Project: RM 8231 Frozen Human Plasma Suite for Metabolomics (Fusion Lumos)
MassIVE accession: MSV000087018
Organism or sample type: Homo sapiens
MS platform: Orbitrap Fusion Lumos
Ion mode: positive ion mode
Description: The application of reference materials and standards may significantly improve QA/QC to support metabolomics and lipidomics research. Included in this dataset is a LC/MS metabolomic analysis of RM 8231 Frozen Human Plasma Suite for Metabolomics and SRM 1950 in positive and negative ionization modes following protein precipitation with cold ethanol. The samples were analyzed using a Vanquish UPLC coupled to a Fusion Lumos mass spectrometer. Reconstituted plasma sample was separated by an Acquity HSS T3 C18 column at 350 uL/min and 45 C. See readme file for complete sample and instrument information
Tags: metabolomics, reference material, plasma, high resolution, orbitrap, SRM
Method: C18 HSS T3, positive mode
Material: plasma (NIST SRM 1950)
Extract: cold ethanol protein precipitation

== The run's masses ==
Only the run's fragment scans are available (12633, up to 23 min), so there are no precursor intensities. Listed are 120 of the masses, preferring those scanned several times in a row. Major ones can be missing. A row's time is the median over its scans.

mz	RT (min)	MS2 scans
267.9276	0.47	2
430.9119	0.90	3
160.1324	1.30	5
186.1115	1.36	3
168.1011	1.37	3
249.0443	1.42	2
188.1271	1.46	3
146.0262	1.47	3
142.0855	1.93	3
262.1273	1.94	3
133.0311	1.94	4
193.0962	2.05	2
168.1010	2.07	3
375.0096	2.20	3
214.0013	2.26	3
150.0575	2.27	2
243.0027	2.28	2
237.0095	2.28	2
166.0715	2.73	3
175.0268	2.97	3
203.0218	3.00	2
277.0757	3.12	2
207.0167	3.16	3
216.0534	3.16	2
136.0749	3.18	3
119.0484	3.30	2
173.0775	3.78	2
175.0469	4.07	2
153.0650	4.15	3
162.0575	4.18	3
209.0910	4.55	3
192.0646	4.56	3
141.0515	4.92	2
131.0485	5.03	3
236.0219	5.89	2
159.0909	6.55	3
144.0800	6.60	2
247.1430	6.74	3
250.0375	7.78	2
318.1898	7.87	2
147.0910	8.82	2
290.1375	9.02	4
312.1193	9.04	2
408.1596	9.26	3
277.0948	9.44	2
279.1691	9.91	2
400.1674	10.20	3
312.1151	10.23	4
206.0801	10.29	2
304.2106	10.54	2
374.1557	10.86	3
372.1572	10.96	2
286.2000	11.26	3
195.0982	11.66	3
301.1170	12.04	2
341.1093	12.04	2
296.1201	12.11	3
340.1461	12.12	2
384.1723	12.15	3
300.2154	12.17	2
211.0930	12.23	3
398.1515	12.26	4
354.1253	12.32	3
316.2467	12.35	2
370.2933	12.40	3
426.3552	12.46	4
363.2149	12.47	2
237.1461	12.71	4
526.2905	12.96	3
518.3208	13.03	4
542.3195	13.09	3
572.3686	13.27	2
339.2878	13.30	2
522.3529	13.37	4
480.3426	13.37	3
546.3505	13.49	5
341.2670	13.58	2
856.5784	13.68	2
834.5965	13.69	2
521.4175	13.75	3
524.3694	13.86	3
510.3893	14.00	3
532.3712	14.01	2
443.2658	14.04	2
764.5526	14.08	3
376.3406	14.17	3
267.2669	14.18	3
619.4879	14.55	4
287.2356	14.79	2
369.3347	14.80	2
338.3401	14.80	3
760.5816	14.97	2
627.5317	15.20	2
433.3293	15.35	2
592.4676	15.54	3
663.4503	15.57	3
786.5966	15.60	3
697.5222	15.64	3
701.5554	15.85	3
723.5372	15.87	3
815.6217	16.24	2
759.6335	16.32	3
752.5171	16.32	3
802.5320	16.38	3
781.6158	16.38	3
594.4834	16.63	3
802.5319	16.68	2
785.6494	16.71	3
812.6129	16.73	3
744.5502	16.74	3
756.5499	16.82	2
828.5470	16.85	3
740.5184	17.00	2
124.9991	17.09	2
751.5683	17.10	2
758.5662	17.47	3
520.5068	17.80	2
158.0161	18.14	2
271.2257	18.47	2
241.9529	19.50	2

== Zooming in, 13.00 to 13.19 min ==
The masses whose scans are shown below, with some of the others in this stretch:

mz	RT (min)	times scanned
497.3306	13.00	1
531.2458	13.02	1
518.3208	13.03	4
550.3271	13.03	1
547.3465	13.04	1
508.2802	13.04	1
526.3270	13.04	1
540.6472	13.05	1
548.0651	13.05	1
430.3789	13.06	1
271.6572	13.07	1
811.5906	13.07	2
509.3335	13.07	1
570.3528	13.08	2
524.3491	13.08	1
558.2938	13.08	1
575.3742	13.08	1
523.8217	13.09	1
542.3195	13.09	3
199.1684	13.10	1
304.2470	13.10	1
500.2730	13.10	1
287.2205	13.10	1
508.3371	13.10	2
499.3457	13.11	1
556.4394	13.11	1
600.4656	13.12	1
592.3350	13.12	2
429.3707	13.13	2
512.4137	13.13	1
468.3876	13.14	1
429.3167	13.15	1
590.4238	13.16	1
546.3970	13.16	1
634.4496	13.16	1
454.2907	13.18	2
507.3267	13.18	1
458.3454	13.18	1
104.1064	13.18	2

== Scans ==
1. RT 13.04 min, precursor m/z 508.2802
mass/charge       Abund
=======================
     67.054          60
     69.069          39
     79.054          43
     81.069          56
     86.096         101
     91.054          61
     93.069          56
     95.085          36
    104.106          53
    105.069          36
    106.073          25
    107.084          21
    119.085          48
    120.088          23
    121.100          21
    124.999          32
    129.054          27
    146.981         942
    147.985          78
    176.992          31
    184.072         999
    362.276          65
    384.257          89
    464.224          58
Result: Ion formula C27H43NO6P+; adduct and structure open. This ion alone may not settle the call.
Annotated peaks:
- 184.072 C5H15NO4P+
- 119.085 C9H11+
- 104.106 C5H14NO+
- 93.069 C7H9+
- 91.054 C7H7+
- 86.096 C5H12N+
- 81.069 C6H9+
- 79.054 C6H7+
- 67.054 C5H7+

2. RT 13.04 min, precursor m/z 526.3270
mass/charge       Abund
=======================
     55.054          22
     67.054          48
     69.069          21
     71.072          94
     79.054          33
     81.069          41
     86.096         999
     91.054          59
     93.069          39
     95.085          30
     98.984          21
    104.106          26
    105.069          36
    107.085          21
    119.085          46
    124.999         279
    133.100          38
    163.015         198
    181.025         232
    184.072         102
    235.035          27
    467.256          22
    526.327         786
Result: A weak lead: LPC 20:4, C28H50NO7P, [M+H-H2O]+. This ion alone may not settle the call.
Annotated peaks:
- 526.327 C28H49NO6P+ precursor
- 184.072 C5H15NO4P+
- 181.025 C5H10O5P+
- 163.015 C5H8O4P+
- 124.999 C2H6O4P+
- 119.085 C9H11+
- 91.054 C7H7+
- 86.096 C5H12N+
- 81.069 C6H9+
- 67.054 C5H7+

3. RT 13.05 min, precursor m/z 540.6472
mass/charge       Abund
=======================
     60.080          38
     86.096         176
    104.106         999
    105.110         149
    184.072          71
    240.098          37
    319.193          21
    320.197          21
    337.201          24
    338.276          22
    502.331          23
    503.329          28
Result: By mass alone: 104.106 C5H14NO+, 86.096 C5H12N+. Possible markers: 104.106 (choline). No formula scored well. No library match.

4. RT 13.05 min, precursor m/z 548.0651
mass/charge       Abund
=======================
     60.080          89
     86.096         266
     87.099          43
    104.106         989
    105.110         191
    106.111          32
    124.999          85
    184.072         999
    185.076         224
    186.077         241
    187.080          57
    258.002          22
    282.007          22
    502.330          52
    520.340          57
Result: By mass alone: 104.106 C5H14NO+, 86.096 C5H12N+, 60.080 C3H10N+. Possible markers: 104.106 (choline). Candidate ion formulas, none certain: C15H24N3O15P2+, score 0.34. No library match.

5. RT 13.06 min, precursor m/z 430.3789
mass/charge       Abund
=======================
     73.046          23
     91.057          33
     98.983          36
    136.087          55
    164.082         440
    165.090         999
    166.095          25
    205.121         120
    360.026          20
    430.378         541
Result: By mass alone: 165.090 C10H13O2+. Candidate ion formulas, none certain: C25H53NO2P+, score 0.14. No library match.

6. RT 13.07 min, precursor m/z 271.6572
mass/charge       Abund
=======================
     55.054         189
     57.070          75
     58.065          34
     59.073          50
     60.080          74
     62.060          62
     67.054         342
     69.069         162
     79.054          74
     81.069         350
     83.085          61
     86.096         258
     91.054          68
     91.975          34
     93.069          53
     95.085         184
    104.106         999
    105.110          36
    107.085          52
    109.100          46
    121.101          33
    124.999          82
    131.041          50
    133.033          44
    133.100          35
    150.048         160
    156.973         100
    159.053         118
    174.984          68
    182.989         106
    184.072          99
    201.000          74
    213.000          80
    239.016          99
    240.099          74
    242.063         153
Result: By mass alone: 69.069 C5H9+, 67.054 C5H7+, 62.060 C2H8NO+, 60.080 C3H10N+, 57.070 C4H9+, 55.054 C4H7+. No formula scored well. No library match.

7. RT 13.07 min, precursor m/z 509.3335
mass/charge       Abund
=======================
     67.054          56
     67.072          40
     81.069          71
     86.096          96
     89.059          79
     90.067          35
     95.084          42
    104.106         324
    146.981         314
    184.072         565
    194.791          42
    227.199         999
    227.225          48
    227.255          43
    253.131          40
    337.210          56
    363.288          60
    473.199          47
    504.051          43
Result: Ion formula C24H50N2O7P+; adduct and structure open. This scan alone may not settle the call.
Annotated peaks:
- 253.131 C16H17N2O+
- 227.199 C14H27O2+
- 184.072 C5H15NO4P+
- 104.106 C5H14NO+
- 95.084 C7H11+
- 86.096 C5H12N+
- 81.069 C6H9+
- 67.054 C5H7+
Chance of each structure for C24H49N2O7P [M+H]+:
- 0.11 CCCCCCCCCCCCCCCC(=O)NC(COP(=O)([O-])OCC[N+](C)(C)C)C(=O)O
- 0.89 none of these

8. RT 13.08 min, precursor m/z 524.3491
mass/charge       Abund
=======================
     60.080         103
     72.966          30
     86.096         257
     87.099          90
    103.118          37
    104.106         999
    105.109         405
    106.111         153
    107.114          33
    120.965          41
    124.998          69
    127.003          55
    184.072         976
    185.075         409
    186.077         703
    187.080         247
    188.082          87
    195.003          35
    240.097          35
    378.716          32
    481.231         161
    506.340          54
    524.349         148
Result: By mass alone: 104.106 C5H14NO+, 86.096 C5H12N+, 60.080 C3H10N+. Possible markers: 104.106 (choline). No formula scored well. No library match.

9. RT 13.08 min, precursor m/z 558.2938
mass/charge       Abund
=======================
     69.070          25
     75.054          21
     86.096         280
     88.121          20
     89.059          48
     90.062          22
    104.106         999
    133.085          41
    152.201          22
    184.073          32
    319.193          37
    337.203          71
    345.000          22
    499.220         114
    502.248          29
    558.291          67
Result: A weak lead: LPC 18:2, C26H50NO7P, [M+K]+.
Annotated peaks:
- 558.291 C26H50KNO7P+ precursor
- 499.220 C23H41KO7P+
- 104.106 C5H14NO+
- 86.096 C5H12N+

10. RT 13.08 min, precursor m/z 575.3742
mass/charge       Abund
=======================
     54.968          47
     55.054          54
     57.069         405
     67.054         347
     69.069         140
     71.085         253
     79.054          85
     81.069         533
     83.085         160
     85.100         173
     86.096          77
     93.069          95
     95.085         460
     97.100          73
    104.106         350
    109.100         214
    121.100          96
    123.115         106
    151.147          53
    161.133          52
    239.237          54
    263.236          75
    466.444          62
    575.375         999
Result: By mass alone: 151.147 C11H19+, 123.115 C9H15+, 121.100 C9H13+, 109.100 C8H13+, 104.106 C5H14NO+, 97.100 C7H13+, 95.085 C7H11+, 93.069 C7H9+, 86.096 C5H12N+, 85.100 C6H13+, 83.085 C6H11+, 81.069 C6H9+, 79.054 C6H7+, 71.085 C5H11+, 69.069 C5H9+, 67.054 C5H7+, 57.069 C4H9+, 55.054 C4H7+. Possible markers: 104.106 (choline). No formula scored well. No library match.

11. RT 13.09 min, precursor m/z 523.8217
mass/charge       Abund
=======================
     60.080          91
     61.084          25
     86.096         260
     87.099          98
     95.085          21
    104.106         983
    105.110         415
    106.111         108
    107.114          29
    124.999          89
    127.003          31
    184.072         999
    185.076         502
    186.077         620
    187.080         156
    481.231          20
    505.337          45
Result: By mass alone: 104.106 C5H14NO+, 86.096 C5H12N+, 60.080 C3H10N+. Possible markers: 104.106 (choline). No formula scored well. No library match.

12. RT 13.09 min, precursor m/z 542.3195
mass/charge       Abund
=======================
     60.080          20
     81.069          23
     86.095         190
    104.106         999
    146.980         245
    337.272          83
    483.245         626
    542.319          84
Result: Comes out with scan 9, and together they fit one molecule, C26H50NO7P, as [M+K]+ there and [M+Na]+ here. The ion is then C26H50NNaO7P+.
Annotated peaks:
- 542.319 C26H50NNaO7P+ precursor
- 483.245 C23H41NaO7P+
- 337.272 C21H37O3+
- 146.980 C2H5NaO4P+
- 104.106 C5H14NO+
- 86.095 C5H12N+

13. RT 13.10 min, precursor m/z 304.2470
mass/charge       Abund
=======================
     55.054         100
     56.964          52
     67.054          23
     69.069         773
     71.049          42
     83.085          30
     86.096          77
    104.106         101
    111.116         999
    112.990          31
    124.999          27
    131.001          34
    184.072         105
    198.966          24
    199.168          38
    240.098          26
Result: Tentatively 2,2,4-Trimethyl-1,3-pentadienol diisobutyrate, CC(C)C(=O)OCC(C)(C)C(OC(=O)C(C)C)C(C)C or a related isomer (C16H30O4, [M+NH4]+).
Annotated peaks:
- 111.116 C8H15+
- 71.049 C4H7O+
- 69.069 C5H9+
- 55.054 C4H7+
Chance of each structure for C16H30O4 [M+NH4]+:
- 0.46 2,2,4-Trimethyl-1,3-pentadienol diisobutyrate, CC(C)C(=O)OCC(C)(C)C(OC(=O)C(C)C)C(C)C
- 0.06 (3-butanoyloxy-2,2,4-trimethylpentyl) butanoate, CCCC(=O)OCC(C)(C)C(OC(=O)CCC)C(C)C
- 0.48 none of these

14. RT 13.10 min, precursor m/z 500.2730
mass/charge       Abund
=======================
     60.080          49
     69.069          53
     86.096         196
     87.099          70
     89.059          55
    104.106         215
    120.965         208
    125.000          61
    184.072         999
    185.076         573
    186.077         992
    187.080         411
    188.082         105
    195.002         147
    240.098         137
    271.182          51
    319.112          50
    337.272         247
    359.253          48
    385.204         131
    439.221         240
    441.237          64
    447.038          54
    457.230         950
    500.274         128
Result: Ion formula C23H44NNaO7P+; adduct and structure open. Likely class: Glycerophospholipids.
Annotated peaks:
- 500.274 C23H44NNaO7P+ precursor
- 457.230 C21H39NaO7P+
- 441.237 C23H38O6P+
- 359.253 C21H36NaO3+
- 337.272 C21H37O3+
- 195.002 C3H9NaO6P+
- 104.106 C5H14NO+
- 89.059 C4H9O2+
- 86.096 C5H12N+
- 69.069 C5H9+
- 60.080 C3H10N+

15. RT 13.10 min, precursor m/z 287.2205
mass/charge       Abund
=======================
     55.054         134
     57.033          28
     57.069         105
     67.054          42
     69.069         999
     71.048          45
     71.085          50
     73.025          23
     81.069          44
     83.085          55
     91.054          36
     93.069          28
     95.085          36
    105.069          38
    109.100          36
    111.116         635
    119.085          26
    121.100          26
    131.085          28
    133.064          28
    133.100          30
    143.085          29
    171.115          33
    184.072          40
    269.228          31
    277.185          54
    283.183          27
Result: Elutes with scan 13, and together they fit one molecule, C16H30O4, as [M+NH4]+ there and [M+H]+ here. Level 3: C16H30O4 | [M+H]+ | 2,2,4-Trimethyl-1,3-pentadienol diisobutyrate or isomer | CC(C)C(=O)OCC(C)(C)C(OC(=O)C(C)C)C(C)C. Compound class: Organic acids and derivatives / Carboxylic acids and derivatives.
Annotated peaks:
- 111.116 C8H15+
- 83.085 C6H11+
- 71.048 C4H7O+
- 69.069 C5H9+
- 55.054 C4H7+

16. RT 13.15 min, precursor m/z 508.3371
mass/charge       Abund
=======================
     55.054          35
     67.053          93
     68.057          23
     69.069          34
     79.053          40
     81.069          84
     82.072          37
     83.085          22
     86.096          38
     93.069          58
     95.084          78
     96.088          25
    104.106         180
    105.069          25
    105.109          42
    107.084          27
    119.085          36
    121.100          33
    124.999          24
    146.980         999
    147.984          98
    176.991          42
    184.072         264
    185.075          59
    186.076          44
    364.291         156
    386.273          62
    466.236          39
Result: Best ion formula, uncertain: C25H51NO7P+.

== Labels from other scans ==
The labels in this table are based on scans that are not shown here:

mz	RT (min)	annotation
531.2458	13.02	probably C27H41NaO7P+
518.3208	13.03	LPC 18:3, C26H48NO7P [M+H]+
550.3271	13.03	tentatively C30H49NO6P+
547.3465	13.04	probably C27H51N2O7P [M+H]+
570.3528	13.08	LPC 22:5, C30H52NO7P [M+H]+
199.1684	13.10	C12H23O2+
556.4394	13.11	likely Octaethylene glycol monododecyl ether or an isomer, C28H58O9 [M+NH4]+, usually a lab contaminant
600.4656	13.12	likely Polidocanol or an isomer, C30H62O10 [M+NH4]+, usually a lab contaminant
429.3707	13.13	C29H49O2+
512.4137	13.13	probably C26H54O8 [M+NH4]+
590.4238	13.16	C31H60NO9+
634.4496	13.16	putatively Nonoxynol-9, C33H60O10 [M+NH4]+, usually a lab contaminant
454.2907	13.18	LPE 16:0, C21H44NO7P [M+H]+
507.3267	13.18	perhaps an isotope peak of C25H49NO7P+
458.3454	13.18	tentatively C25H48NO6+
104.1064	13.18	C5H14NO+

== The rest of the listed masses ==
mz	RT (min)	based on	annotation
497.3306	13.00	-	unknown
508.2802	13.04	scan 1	probably C27H43NO6P+
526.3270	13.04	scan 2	tentatively LPC 20:4, C28H50NO7P [M+H-H2O]+
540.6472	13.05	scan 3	unknown
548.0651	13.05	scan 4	unknown
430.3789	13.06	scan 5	unknown
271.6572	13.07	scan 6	unknown
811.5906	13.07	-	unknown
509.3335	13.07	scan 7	probably C24H50N2O7P+
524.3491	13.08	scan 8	unknown
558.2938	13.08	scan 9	tentatively LPC 18:2, C26H50NO7P [M+K]+
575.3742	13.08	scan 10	unknown
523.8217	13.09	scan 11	unknown
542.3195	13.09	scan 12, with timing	probably [M+Na]+ of the molecule that gives 558.2938 (tentatively LPC 18:2)
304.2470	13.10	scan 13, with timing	probably [M+NH4]+ of the molecule that gives 287.2205 (C16H30O4), usually a lab contaminant
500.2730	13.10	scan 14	C23H44NNaO7P+
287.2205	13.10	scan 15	tentatively 2,2,4-Trimethyl-1,3-pentadienol diisobutyrate or an isomer, C16H30O4 [M+H]+, usually a lab contaminant
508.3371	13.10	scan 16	tentatively C25H51NO7P+
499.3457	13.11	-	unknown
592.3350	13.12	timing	probably [M+Na]+ of the molecule that gives 570.3528 (LPC 22:5)
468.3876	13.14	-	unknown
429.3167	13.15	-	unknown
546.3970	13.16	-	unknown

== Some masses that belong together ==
- At 13.08 min, 2 masses probably come from one molecule, LPC 22:5 (C30H52NO7P): 570.3528 [M+H]+ and 592.3350 [M+Na]+.
- At 13.08 min, 2 masses probably come from one molecule, tentatively LPC 18:2 (C26H50NO7P): 558.2938 [M+K]+ and 542.3195 [M+Na]+.
- At 13.10 min, 2 masses probably come from one molecule, tentatively 2,2,4-Trimethyl-1,3-pentadienol diisobutyrate or an isomer (C16H30O4), usually a lab contaminant: 287.2205 [M+H]+ and 304.2470 [M+NH4]+.